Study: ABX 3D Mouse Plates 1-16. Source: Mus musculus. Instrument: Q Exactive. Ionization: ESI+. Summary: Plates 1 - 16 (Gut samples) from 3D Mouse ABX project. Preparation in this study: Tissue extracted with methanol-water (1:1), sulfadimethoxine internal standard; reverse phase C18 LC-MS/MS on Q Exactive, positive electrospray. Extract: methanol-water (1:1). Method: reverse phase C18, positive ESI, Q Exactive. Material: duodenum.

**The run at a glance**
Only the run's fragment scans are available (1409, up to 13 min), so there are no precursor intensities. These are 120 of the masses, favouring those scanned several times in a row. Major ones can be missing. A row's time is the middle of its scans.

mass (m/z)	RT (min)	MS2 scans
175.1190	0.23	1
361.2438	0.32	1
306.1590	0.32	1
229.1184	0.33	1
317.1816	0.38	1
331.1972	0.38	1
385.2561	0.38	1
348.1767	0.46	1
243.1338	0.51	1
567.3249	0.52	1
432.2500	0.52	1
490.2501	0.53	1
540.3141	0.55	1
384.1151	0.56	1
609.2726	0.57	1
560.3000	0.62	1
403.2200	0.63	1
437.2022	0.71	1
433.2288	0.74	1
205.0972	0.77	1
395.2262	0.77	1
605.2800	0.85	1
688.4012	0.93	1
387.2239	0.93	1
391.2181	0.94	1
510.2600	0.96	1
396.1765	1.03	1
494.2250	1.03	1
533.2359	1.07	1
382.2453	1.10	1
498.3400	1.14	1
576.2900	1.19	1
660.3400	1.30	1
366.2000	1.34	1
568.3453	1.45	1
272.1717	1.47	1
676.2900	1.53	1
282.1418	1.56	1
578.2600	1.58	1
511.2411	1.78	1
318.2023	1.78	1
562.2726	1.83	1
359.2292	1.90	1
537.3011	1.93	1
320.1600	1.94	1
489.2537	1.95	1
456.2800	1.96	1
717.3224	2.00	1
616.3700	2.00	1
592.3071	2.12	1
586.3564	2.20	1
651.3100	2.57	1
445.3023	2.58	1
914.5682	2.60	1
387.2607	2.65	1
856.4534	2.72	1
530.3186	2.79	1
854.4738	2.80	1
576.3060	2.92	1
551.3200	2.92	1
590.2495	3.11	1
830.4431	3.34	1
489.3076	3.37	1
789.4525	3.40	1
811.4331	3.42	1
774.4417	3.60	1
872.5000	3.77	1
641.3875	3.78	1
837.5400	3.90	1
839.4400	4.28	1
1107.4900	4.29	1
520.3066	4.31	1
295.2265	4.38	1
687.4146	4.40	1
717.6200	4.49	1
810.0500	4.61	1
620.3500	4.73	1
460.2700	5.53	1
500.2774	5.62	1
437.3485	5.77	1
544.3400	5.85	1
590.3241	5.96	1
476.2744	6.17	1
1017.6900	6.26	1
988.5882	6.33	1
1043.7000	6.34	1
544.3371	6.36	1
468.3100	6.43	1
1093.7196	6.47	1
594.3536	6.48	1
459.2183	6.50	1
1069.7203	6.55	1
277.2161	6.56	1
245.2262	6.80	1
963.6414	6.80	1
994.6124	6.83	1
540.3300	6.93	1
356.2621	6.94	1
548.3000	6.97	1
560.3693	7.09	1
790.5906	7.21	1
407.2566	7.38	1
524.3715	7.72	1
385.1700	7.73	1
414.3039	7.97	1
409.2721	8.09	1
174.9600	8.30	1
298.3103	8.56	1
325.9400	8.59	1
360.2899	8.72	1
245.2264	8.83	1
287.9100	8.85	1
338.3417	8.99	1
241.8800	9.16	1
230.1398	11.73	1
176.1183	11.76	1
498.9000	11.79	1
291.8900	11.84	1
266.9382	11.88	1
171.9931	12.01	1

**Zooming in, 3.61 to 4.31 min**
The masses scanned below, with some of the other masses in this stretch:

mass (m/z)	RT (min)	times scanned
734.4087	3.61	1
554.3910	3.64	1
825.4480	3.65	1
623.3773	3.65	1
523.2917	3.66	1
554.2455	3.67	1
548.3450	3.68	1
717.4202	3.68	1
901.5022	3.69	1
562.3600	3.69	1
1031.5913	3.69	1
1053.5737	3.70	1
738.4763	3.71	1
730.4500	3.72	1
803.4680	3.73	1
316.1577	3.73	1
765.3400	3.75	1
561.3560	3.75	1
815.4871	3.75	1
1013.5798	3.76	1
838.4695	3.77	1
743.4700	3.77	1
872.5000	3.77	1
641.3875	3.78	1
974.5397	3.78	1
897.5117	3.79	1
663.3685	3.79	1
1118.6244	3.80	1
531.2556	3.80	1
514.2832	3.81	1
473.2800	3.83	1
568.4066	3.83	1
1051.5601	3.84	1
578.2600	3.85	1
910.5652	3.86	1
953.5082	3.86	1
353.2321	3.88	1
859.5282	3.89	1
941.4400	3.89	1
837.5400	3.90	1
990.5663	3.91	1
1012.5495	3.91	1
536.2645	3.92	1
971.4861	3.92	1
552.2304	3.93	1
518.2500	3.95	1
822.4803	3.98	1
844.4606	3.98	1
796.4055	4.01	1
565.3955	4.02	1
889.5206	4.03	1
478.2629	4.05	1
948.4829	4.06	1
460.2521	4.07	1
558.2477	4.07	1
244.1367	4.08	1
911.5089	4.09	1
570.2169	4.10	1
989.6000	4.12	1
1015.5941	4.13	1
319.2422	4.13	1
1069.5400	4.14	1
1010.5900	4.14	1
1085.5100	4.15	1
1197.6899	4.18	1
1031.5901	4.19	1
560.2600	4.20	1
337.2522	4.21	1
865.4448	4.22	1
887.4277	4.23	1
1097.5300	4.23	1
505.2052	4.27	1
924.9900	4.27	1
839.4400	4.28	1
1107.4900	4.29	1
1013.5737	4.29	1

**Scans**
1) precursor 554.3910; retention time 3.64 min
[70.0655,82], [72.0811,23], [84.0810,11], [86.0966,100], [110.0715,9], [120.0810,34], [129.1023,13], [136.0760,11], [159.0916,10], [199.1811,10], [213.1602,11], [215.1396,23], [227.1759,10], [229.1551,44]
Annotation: Ion formula probably C28H52N5O6+. (p = 0.80).
Annotated peaks: m/z 70.0655 C4H8N+; m/z 72.0811 C4H10N+; m/z 84.0810 C5H10N+; m/z 86.0966 C5H12N+; m/z 110.0715 C5H8N3+; m/z 120.0810 C8H10N+; m/z 136.0760 C8H10NO+; m/z 159.0916 C10H11N2+; m/z 199.1811 C11H23N2O+; m/z 213.1602 C11H21N2O2+; m/z 215.1396 C10H19N2O3+; m/z 227.1759 C12H23N2O2+; m/z 229.1551 C11H21N2O3+

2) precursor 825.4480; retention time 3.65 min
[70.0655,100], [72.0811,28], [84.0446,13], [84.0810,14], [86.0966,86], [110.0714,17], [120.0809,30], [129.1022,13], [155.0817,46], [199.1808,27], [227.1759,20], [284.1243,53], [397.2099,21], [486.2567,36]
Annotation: Ion formula probably C41H61N8O10+. This scan alone may not settle the call. (p = 0.71).
Annotated peaks: m/z 70.0655 C4H8N+; m/z 72.0811 C4H10N+; m/z 84.0446 C4H6NO+; m/z 84.0810 C5H10N+; m/z 86.0966 C5H12N+; m/z 110.0714 C5H8N3+; m/z 120.0809 C8H10N+; m/z 155.0817 C7H11N2O2+; m/z 199.1808 C11H23N2O+; m/z 227.1759 C12H23N2O2+; m/z 284.1243 C12H18N3O5+; m/z 486.2567 C21H36N5O8+

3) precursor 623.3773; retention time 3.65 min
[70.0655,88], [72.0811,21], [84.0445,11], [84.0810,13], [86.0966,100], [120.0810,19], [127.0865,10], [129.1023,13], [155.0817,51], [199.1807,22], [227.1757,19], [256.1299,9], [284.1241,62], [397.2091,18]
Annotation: Ion formula probably C30H51N6O8+. This ion alone may not settle the call. (p = 0.51).
Annotated peaks: m/z 70.0655 C4H8N+; m/z 72.0811 C4H10N+; m/z 84.0445 C4H6NO+; m/z 84.0810 C5H10N+; m/z 86.0966 C5H12N+; m/z 120.0810 C8H10N+; m/z 127.0865 C6H11N2O+; m/z 155.0817 C7H11N2O2+; m/z 199.1807 C11H23N2O+; m/z 227.1757 C12H23N2O2+; m/z 256.1299 C11H18N3O4+; m/z 284.1241 C12H18N3O5+; m/z 397.2091 C18H29N4O6+

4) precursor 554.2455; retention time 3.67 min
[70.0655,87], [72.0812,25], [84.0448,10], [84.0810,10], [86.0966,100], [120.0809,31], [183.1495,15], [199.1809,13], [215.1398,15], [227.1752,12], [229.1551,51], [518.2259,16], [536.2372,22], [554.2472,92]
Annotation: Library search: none. No confident formula. Losses from the precursor: H2O to 536.2372, 2 H2O to 518.2259. Low-mass fragments fit 120.0809 C8H10N+, 86.0966 C5H12N+, 84.0810 C5H10N+, 84.0448 C4H6NO+, 72.0812 C4H10N+, 70.0655 C4H8N+. Commonly read as 120.0809 (phenylalanine immonium), 86.0966 (leucine or isoleucine immonium), 70.0655 (proline immonium), though other structures fit.

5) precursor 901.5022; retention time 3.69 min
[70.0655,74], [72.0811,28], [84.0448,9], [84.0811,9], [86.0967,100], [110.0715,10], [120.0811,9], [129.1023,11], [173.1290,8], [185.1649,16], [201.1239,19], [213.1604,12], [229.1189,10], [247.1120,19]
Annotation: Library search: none. No confident formula. Low-mass fragments fit 173.1290 C8H17N2O2+, 120.0811 C8H10N+, 110.0715 C5H8N3+, 86.0967 C5H12N+, 84.0811 C5H10N+, 84.0448 C4H6NO+, 72.0811 C4H10N+, 70.0655 C4H8N+. Commonly read as 86.0967 (leucine or isoleucine immonium), 70.0655 (proline immonium), though other structures fit.

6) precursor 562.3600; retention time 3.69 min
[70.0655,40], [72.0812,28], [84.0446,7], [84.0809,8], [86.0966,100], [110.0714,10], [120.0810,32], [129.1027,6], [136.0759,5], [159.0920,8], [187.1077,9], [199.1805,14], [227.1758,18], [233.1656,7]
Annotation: Tentatively CCC(C)C(NC(=O)C(CC(C)C)NC(=O)CNC(=O)C(N)CC(C)C)C(=O)NC(Cc1ccccc1)C(=O)O or a related isomer (C29H47N5O6, [M+H]+). (p = 0.52).
Annotated peaks: m/z 70.0655 C4H8N+; m/z 72.0812 C4H10N+; m/z 84.0446 C4H6NO+; m/z 84.0809 C5H10N+; m/z 86.0966 C5H12N+; m/z 110.0714 C5H8N3+; m/z 120.0810 C8H10N+; m/z 136.0759 C8H10NO+; m/z 159.0920 C10H11N2+; m/z 187.1077 C8H15N2O3+; m/z 199.1805 C11H23N2O+; m/z 227.1758 C12H23N2O2+; m/z 233.1656 C14H21N2O+

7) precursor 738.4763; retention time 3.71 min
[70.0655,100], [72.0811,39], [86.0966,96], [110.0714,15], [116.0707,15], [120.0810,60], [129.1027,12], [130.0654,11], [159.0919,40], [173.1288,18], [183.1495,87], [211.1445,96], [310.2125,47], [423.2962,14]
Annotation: Ion C36H64N7O9+, likely [M+H]+ of C36H63N7O9; structure open. (p = 0.86).
Annotated peaks: m/z 70.0655 C4H8N+; m/z 72.0811 C4H10N+; m/z 86.0966 C5H12N+; m/z 110.0714 C5H8N3+; m/z 116.0707 C5H10NO2+; m/z 120.0810 C8H10N+; m/z 130.0654 C9H8N+; m/z 159.0919 C10H11N2+; m/z 173.1288 C8H17N2O2+; m/z 183.1495 C10H19N2O+; m/z 211.1445 C11H19N2O2+; m/z 310.2125 C16H28N3O3+

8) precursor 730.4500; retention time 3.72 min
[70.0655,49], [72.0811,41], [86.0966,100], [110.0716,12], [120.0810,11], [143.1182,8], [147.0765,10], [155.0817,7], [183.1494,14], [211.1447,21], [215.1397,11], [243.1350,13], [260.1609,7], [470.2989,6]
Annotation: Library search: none. No confident formula. Low-mass fragments fit 155.0817 C7H11N2O2+, 147.0765 C5H11N2O3+, 143.1182 C7H15N2O+, 120.0810 C8H10N+, 110.0716 C5H8N3+, 86.0966 C5H12N+, 72.0811 C4H10N+, 70.0655 C4H8N+. Commonly read as 86.0966 (leucine or isoleucine immonium), 70.0655 (proline immonium), though other structures fit.

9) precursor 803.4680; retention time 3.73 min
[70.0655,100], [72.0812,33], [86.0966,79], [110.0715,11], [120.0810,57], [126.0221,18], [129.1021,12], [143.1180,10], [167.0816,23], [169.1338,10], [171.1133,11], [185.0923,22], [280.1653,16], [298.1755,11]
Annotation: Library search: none. No confident formula. Low-mass fragments fit 171.1133 C8H15N2O2+, 169.1338 C9H17N2O+, 167.0816 C8H11N2O2+, 143.1180 C7H15N2O+, 120.0810 C8H10N+, 110.0715 C5H8N3+, 86.0966 C5H12N+, 72.0812 C4H10N+, 70.0655 C4H8N+. Commonly read as 120.0810 (phenylalanine immonium), 86.0966 (leucine or isoleucine immonium), 70.0655 (proline immonium), though other structures fit.

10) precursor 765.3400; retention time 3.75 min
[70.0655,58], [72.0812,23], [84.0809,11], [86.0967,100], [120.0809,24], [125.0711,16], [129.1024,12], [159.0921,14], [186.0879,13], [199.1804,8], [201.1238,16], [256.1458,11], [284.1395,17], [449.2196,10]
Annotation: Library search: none. No confident formula. Low-mass fragments fit 159.0921 C10H11N2+, 125.0711 C6H9N2O+, 120.0809 C8H10N+, 86.0967 C5H12N+, 84.0809 C5H10N+, 72.0812 C4H10N+, 70.0655 C4H8N+. Commonly read as 120.0809 (phenylalanine immonium), 86.0967 (leucine or isoleucine immonium), 70.0655 (proline immonium), though other structures fit.

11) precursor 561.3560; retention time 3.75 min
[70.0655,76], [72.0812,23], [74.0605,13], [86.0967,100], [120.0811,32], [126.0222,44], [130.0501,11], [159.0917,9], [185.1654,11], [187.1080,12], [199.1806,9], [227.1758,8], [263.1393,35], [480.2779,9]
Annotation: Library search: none. No confident formula. Low-mass fragments fit 159.0917 C10H11N2+, 130.0501 C5H8NO3+, 120.0811 C8H10N+, 86.0967 C5H12N+, 74.0605 C3H8NO+, 72.0812 C4H10N+, 70.0655 C4H8N+. Commonly read as 120.0811 (phenylalanine immonium), 86.0967 (leucine or isoleucine immonium), 70.0655 (proline immonium), though other structures fit.

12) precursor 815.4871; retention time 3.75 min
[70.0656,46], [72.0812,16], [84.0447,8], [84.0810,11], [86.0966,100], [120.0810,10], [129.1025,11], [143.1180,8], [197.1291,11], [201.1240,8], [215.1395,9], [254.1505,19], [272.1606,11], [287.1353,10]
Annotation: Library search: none. No confident formula. Low-mass fragments fit 143.1180 C7H15N2O+, 120.0810 C8H10N+, 86.0966 C5H12N+, 84.0810 C5H10N+, 84.0447 C4H6NO+, 72.0812 C4H10N+, 70.0656 C4H8N+. Commonly read as 86.0966 (leucine or isoleucine immonium), 70.0656 (proline immonium), though other structures fit.

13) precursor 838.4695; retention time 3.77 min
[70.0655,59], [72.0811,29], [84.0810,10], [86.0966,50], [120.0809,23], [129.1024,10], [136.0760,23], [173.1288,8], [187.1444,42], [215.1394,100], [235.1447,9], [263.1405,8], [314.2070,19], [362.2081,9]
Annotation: Ion C43H64N7O10+, likely [M+H]+ of C43H63N7O10; structure open. (p = 0.73). Likely class: Carboxylic acids and derivatives.
Annotated peaks: m/z 70.0655 C4H8N+; m/z 72.0811 C4H10N+; m/z 84.0810 C5H10N+; m/z 86.0966 C5H12N+; m/z 120.0809 C8H10N+; m/z 136.0760 C8H10NO+; m/z 173.1288 C8H17N2O2+; m/z 187.1444 C9H19N2O2+; m/z 215.1394 C10H19N2O3+; m/z 235.1447 C13H19N2O2+; m/z 314.2070 C15H28N3O4+

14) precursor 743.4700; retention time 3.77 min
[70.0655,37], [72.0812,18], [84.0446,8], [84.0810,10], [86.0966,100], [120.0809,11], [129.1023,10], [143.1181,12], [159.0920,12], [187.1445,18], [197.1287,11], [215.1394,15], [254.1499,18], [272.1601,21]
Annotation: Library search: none. No confident formula. Low-mass fragments fit 159.0920 C10H11N2+, 143.1181 C7H15N2O+, 120.0809 C8H10N+, 86.0966 C5H12N+, 84.0810 C5H10N+, 84.0446 C4H6NO+, 72.0812 C4H10N+, 70.0655 C4H8N+. Commonly read as 86.0966 (leucine or isoleucine immonium), 70.0655 (proline immonium), though other structures fit.

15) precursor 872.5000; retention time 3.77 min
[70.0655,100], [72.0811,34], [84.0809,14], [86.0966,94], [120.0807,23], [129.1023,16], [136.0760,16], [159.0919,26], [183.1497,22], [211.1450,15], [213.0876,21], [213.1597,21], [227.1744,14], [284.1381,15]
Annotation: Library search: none. No confident formula. Low-mass fragments fit 159.0919 C10H11N2+, 136.0760 C8H10NO+, 120.0807 C8H10N+, 86.0966 C5H12N+, 84.0809 C5H10N+, 72.0811 C4H10N+, 70.0655 C4H8N+. Commonly read as 159.0919 (tryptophan immonium), 136.0760 (tyrosine immonium), 120.0807 (phenylalanine immonium), though other structures fit.

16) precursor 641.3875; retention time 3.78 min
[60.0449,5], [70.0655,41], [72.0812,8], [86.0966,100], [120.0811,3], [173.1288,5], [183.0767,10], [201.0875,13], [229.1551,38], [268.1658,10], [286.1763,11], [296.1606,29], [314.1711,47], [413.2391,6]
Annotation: Ion C30H53N6O9+, likely [M+H]+ of C30H52N6O9; structure open. (p = 0.81).
Annotated peaks: m/z 60.0449 C2H6NO+; m/z 70.0655 C4H8N+; m/z 72.0812 C4H10N+; m/z 86.0966 C5H12N+; m/z 173.1288 C8H17N2O2+; m/z 183.0767 C8H11N2O3+; m/z 229.1551 C11H21N2O3+; m/z 268.1658 C13H22N3O3+; m/z 286.1763 C13H24N3O4+; m/z 296.1606 C14H22N3O4+; m/z 314.1711 C14H24N3O5+; m/z 413.2391 C19H33N4O6+

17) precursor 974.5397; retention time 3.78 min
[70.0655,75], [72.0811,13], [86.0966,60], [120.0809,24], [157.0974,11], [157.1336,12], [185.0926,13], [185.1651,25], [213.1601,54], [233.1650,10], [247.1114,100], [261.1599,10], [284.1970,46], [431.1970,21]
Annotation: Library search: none. No confident formula. Low-mass fragments fit 157.1336 C8H17N2O+, 157.0974 C7H13N2O2+, 120.0809 C8H10N+, 86.0966 C5H12N+, 72.0811 C4H10N+, 70.0655 C4H8N+. Commonly read as 120.0809 (phenylalanine immonium), 86.0966 (leucine or isoleucine immonium), 70.0655 (proline immonium), though other structures fit.

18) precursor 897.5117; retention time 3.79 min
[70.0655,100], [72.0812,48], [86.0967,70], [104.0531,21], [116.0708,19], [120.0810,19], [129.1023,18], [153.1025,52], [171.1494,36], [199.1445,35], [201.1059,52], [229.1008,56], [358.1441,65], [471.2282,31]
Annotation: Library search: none. No confident formula. Low-mass fragments fit 171.1494 C9H19N2O+, 153.1025 C8H13N2O+, 120.0810 C8H10N+, 116.0708 C5H10NO2+, 86.0967 C5H12N+, 72.0812 C4H10N+, 70.0655 C4H8N+. Commonly read as 120.0810 (phenylalanine immonium), 86.0967 (leucine or isoleucine immonium), 70.0655 (proline immonium), though other structures fit.

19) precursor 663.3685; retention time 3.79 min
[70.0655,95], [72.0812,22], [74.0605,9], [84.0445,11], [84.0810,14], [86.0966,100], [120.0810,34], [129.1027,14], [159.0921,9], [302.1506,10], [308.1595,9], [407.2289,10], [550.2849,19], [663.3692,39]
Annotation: Comes out with scan 16, and the two masses fit one molecule, C30H52N6O9, as [M+H]+ there and [M+Na]+ here. That would make the ion C30H52N6NaO9+.
Annotated peaks: m/z 70.0655 C4H8N+; m/z 72.0812 C4H10N+; m/z 74.0605 C3H8NO+; m/z 84.0445 C4H6NO+; m/z 84.0810 C5H10N+; m/z 86.0966 C5H12N+; m/z 120.0810 C8H10N+; m/z 159.0921 C10H11N2+; m/z 550.2849 C24H41N5NaO8+; m/z 663.3692 precursor

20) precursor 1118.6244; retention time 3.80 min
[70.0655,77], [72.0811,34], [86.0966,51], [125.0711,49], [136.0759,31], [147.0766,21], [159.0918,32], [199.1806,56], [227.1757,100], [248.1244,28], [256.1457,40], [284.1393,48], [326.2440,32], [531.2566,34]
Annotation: Ion formula probably C56H84N11O13+. (p = 0.77). Likely class: Polypeptides.
Annotated peaks: m/z 70.0655 C4H8N+; m/z 72.0811 C4H10N+; m/z 86.0966 C5H12N+; m/z 125.0711 C6H9N2O+; m/z 136.0759 C8H10NO+; m/z 147.0766 C5H11N2O3+; m/z 159.0918 C10H11N2+; m/z 199.1806 C11H23N2O+; m/z 227.1757 C12H23N2O2+; m/z 248.1244 C9H18N3O5+; m/z 284.1393 C16H18N3O2+; m/z 326.2440 C17H32N3O3+

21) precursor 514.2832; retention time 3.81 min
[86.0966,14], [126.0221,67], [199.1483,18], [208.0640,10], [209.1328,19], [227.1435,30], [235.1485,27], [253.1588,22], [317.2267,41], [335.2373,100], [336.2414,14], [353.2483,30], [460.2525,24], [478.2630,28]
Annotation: Tentatively 7-oxo-taurodeoxycholate, CC(CCC(=O)NCCS(=O)(=O)O)C1CCC2C3C(=O)CC4CC(O)CCC4(C)C3CC(O)C12C (C26H43NO7S, [M+H]+). (p = 0.55). Likely class: Steroids and steroid derivatives.
Annotated peaks: m/z 86.0966 C5H12N+; m/z 126.0221 C2H8NO3S+; m/z 199.1483 C15H19+; m/z 208.0640 C7H14NO4S+; m/z 209.1328 C16H17+; m/z 227.1435 C16H19O+; m/z 235.1485 C18H19+; m/z 253.1588 C18H21O+; m/z 317.2267 C24H29+; m/z 335.2373 C24H31O+; m/z 353.2483 C24H33O2+; m/z 460.2525 C26H38NO4S+ (loss of 3 H2O); m/z 478.2630 C26H40NO5S+ (loss of 2 H2O)
Candidates for C26H43NO7S [M+H]+, with the chance of each: 7-oxo-taurodeoxycholate, CC(CCC(=O)NCCS(=O)(=O)O)C1CCC2C3C(=O)CC4CC(O)CCC4(C)C3CC(O)C12C, p=55%; none of these, p=45%

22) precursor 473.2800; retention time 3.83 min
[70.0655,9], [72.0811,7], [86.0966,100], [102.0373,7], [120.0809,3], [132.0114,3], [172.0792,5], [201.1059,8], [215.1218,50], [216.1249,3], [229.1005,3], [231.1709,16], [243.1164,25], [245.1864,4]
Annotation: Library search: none. Ranked ion formulas (unconfirmed): C22H41N4O5S+, score 0.08. Low-mass fragments fit 86.0966 C5H12N+, 72.0811 C4H10N+, 70.0655 C4H8N+. Commonly read as 86.0966 (leucine or isoleucine immonium), though other structures fit.

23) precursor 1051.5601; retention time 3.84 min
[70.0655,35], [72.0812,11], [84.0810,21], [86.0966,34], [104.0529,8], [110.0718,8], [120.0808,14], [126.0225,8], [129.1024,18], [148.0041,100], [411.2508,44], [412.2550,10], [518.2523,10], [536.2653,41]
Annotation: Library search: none. No confident formula. Low-mass fragments fit 120.0808 C8H10N+, 86.0966 C5H12N+, 84.0810 C5H10N+, 72.0812 C4H10N+, 70.0655 C4H8N+. Commonly read as 86.0966 (leucine or isoleucine immonium), 84.0810 (lysine or pipecolate immonium), 70.0655 (proline immonium), though other structures fit.

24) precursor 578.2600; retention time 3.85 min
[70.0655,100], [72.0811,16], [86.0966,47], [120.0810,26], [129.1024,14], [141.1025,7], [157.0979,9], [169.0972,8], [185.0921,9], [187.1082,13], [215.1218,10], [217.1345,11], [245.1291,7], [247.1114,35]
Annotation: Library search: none. No confident formula. Low-mass fragments fit 169.0972 C8H13N2O2+, 141.1025 C7H13N2O+, 120.0810 C8H10N+, 86.0966 C5H12N+, 72.0811 C4H10N+, 70.0655 C4H8N+. Commonly read as 120.0810 (phenylalanine immonium), 86.0966 (leucine or isoleucine immonium), 70.0655 (proline immonium), though other structures fit.

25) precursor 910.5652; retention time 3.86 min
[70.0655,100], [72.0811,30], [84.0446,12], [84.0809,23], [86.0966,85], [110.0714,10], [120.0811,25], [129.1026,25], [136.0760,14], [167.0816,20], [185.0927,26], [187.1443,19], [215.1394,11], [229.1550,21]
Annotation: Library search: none. No confident formula. Low-mass fragments fit 167.0816 C8H11N2O2+, 136.0760 C8H10NO+, 120.0811 C8H10N+, 110.0714 C5H8N3+, 86.0966 C5H12N+, 84.0809 C5H10N+, 84.0446 C4H6NO+, 72.0811 C4H10N+, 70.0655 C4H8N+. Commonly read as 120.0811 (phenylalanine immonium), 86.0966 (leucine or isoleucine immonium), 84.0809 (lysine or pipecolate immonium), though other structures fit.

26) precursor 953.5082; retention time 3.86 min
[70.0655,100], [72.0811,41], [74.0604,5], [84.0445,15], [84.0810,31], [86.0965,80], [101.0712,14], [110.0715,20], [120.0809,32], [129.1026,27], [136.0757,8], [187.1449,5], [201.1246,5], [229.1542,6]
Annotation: Ion C44H70N10NaO12+, likely [M+Na]+ of C44H70N10O12; structure open. This ion alone may not settle the call. (p = 0.71).
Annotated peaks: m/z 70.0655 C4H8N+; m/z 72.0811 C4H10N+; m/z 74.0604 C3H8NO+; m/z 84.0445 C4H6NO+; m/z 84.0810 C5H10N+; m/z 86.0965 C5H12N+; m/z 101.0712 C4H9N2O+; m/z 110.0715 C5H8N3+; m/z 120.0809 C8H10N+; m/z 136.0757 C8H10NO+; m/z 187.1449 C9H19N2O2+; m/z 201.1246 C12H18NaO+; m/z 229.1542 C11H21N2O3+

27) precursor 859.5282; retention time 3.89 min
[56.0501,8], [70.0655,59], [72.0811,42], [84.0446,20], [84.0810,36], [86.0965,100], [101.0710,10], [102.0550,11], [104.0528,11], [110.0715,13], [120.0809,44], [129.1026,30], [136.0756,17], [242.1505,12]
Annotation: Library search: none. No confident formula. Low-mass fragments fit 136.0756 C8H10NO+, 120.0809 C8H10N+, 110.0715 C5H8N3+, 102.0550 C4H8NO2+, 101.0710 C4H9N2O+, 86.0965 C5H12N+, 84.0810 C5H10N+, 84.0446 C4H6NO+, 72.0811 C4H10N+, 70.0655 C4H8N+, 56.0501 C3H6N+. Commonly read as 136.0756 (tyrosine immonium), 120.0809 (phenylalanine immonium), 86.0965 (leucine or isoleucine immonium), though other structures fit.

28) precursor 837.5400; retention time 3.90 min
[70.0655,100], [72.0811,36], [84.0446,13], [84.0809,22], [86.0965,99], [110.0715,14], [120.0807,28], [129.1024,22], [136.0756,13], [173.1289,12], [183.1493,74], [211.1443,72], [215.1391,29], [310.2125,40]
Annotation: Ion formula probably C41H73N8O10+. (p = 0.69).
Annotated peaks: m/z 70.0655 C4H8N+; m/z 72.0811 C4H10N+; m/z 84.0446 C4H6NO+; m/z 84.0809 C5H10N+; m/z 86.0965 C5H12N+; m/z 110.0715 C5H8N3+; m/z 120.0807 C8H10N+; m/z 136.0756 C8H10NO+; m/z 173.1289 C8H17N2O2+; m/z 183.1493 C10H19N2O+; m/z 211.1443 C11H19N2O2+; m/z 215.1391 C10H19N2O3+; m/z 310.2125 C16H28N3O3+

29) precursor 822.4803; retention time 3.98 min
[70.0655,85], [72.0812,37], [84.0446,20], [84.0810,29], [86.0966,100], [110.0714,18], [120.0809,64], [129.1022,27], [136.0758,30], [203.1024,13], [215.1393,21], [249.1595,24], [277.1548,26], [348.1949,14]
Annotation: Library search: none. No confident formula. Low-mass fragments fit 136.0758 C8H10NO+, 120.0809 C8H10N+, 110.0714 C5H8N3+, 86.0966 C5H12N+, 84.0810 C5H10N+, 84.0446 C4H6NO+, 72.0812 C4H10N+, 70.0655 C4H8N+. Commonly read as 136.0758 (tyrosine immonium), 120.0809 (phenylalanine immonium), 110.0714 (histidine immonium), though other structures fit.

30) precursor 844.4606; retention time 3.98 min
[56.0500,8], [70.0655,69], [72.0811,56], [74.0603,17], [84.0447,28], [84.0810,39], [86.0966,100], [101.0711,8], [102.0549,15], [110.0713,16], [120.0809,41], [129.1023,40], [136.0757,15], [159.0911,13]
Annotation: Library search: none. No confident formula. Low-mass fragments fit 136.0757 C8H10NO+, 120.0809 C8H10N+, 110.0713 C5H8N3+, 102.0549 C4H8NO2+, 101.0711 C4H9N2O+, 86.0966 C5H12N+, 84.0810 C5H10N+, 84.0447 C4H6NO+, 74.0603 C3H8NO+, 72.0811 C4H10N+, 70.0655 C4H8N+, 56.0500 C3H6N+. Commonly read as 120.0809 (phenylalanine immonium), 110.0713 (histidine immonium), 86.0966 (leucine or isoleucine immonium), though other structures fit.

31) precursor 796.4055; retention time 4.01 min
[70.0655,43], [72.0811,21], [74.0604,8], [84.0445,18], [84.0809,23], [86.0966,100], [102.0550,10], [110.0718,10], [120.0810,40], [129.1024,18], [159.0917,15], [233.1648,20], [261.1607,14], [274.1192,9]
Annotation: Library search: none. No confident formula. Low-mass fragments fit 159.0917 C10H11N2+, 120.0810 C8H10N+, 102.0550 C4H8NO2+, 86.0966 C5H12N+, 84.0809 C5H10N+, 84.0445 C4H6NO+, 74.0604 C3H8NO+, 72.0811 C4H10N+, 70.0655 C4H8N+. Commonly read as 120.0810 (phenylalanine immonium), 86.0966 (leucine or isoleucine immonium), 84.0809 (lysine or pipecolate immonium), though other structures fit.

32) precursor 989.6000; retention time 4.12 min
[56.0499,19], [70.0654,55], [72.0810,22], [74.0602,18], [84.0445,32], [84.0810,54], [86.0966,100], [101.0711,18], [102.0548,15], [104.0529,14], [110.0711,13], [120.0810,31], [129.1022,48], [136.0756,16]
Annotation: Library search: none. No confident formula. Low-mass fragments fit 136.0756 C8H10NO+, 120.0810 C8H10N+, 110.0711 C5H8N3+, 102.0548 C4H8NO2+, 101.0711 C4H9N2O+, 86.0966 C5H12N+, 84.0810 C5H10N+, 84.0445 C4H6NO+, 74.0602 C3H8NO+, 72.0810 C4H10N+, 70.0654 C4H8N+, 56.0499 C3H6N+. Commonly read as 136.0756 (tyrosine immonium), 120.0810 (phenylalanine immonium), 86.0966 (leucine or isoleucine immonium), though other structures fit.

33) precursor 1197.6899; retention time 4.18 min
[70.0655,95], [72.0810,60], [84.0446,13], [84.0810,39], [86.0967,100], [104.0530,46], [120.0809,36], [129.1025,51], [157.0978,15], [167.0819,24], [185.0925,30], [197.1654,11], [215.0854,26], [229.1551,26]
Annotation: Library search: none. No confident formula. Low-mass fragments fit 167.0819 C8H11N2O2+, 120.0809 C8H10N+, 86.0967 C5H12N+, 84.0810 C5H10N+, 84.0446 C4H6NO+, 72.0810 C4H10N+, 70.0655 C4H8N+. Commonly read as 120.0809 (phenylalanine immonium), 86.0967 (leucine or isoleucine immonium), 84.0810 (lysine or pipecolate immonium), though other structures fit.

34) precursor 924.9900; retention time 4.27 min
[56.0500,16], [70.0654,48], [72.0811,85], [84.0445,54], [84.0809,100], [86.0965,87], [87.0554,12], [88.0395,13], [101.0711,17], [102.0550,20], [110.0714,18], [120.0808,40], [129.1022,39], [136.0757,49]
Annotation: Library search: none. No confident formula. Low-mass fragments fit 136.0757 C8H10NO+, 120.0808 C8H10N+, 110.0714 C5H8N3+, 102.0550 C4H8NO2+, 101.0711 C4H9N2O+, 88.0395 C3H6NO2+, 87.0554 C3H7N2O+, 86.0965 C5H12N+, 84.0809 C5H10N+, 84.0445 C4H6NO+, 72.0811 C4H10N+, 70.0654 C4H8N+, 56.0500 C3H6N+. Commonly read as 136.0757 (tyrosine immonium), 120.0808 (phenylalanine immonium), 110.0714 (histidine immonium), though other structures fit.

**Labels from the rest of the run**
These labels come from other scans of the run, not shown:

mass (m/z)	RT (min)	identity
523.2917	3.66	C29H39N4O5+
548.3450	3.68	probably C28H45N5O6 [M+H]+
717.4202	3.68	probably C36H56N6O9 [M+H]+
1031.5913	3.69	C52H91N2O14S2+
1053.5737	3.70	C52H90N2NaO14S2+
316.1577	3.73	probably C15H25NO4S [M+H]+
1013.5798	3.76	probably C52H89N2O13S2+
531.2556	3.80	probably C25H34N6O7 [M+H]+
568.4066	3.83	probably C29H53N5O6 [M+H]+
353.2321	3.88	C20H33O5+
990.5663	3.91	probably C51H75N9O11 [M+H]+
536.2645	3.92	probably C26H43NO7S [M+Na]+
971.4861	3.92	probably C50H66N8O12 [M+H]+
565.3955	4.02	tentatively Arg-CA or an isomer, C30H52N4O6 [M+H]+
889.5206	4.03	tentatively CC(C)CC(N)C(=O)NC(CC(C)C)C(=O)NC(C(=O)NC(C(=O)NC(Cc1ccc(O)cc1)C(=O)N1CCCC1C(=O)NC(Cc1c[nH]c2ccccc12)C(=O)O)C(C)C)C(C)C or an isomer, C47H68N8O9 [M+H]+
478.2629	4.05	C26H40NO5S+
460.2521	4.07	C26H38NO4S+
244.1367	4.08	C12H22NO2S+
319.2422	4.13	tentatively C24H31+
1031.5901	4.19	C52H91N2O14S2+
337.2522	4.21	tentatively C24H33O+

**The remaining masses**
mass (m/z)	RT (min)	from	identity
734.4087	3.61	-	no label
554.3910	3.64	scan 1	tentatively C28H52N5O6+
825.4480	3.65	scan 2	tentatively C41H61N8O10+
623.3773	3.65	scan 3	tentatively C30H51N6O8+
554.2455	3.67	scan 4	no label
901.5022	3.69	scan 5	no label
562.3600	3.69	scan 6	tentatively CCC(C)C(NC(=O)C(CC(C)C)NC(=O)CNC(=O)C(N)CC(C)C)C(=O)NC(Cc1ccccc1)C(=O)O or an isomer, C29H47N5O6 [M+H]+
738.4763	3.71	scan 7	probably C36H63N7O9 [M+H]+
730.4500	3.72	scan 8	no label
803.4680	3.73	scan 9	no label
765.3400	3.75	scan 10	no label
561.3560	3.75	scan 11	no label
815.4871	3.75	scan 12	no label
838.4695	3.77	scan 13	probably C43H63N7O10 [M+H]+
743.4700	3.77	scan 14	no label
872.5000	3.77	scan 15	no label
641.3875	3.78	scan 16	probably C30H52N6O9 [M+H]+
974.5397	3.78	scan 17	no label
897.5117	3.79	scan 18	no label
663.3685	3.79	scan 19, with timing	probably [M+Na]+ of the molecule that gives 641.3875 (C30H52N6O9)
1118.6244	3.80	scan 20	tentatively C56H84N11O13+
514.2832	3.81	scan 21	tentatively 7-oxo-taurodeoxycholate, C26H43NO7S [M+H]+
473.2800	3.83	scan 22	no label
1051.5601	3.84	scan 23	no label
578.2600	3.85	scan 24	no label
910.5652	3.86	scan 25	no label
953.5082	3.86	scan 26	probably C44H70N10O12 [M+Na]+
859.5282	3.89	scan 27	no label
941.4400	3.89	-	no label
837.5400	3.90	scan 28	tentatively C41H73N8O10+
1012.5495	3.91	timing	probably [M+Na]+ of the molecule that gives 990.5663 (C51H75N9O11)
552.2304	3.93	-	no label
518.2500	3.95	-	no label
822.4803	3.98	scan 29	no label
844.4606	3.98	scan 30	no label
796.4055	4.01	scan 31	no label
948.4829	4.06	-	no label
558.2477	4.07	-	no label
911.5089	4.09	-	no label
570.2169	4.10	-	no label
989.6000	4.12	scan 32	no label
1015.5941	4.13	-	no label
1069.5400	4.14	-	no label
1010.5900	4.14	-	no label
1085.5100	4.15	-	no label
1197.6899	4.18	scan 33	no label
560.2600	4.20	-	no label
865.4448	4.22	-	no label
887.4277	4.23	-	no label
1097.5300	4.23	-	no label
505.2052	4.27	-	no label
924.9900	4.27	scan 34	no label
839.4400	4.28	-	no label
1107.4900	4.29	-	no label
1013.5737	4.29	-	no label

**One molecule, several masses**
- At 3.78 min, 2 masses probably come from one molecule, C30H52N6O9: 641.3875 [M+H]+ and 663.3685 [M+Na]+.
- At 3.91 min, 2 masses probably come from one molecule, C51H75N9O11: 990.5663 [M+H]+ and 1012.5495 [M+Na]+.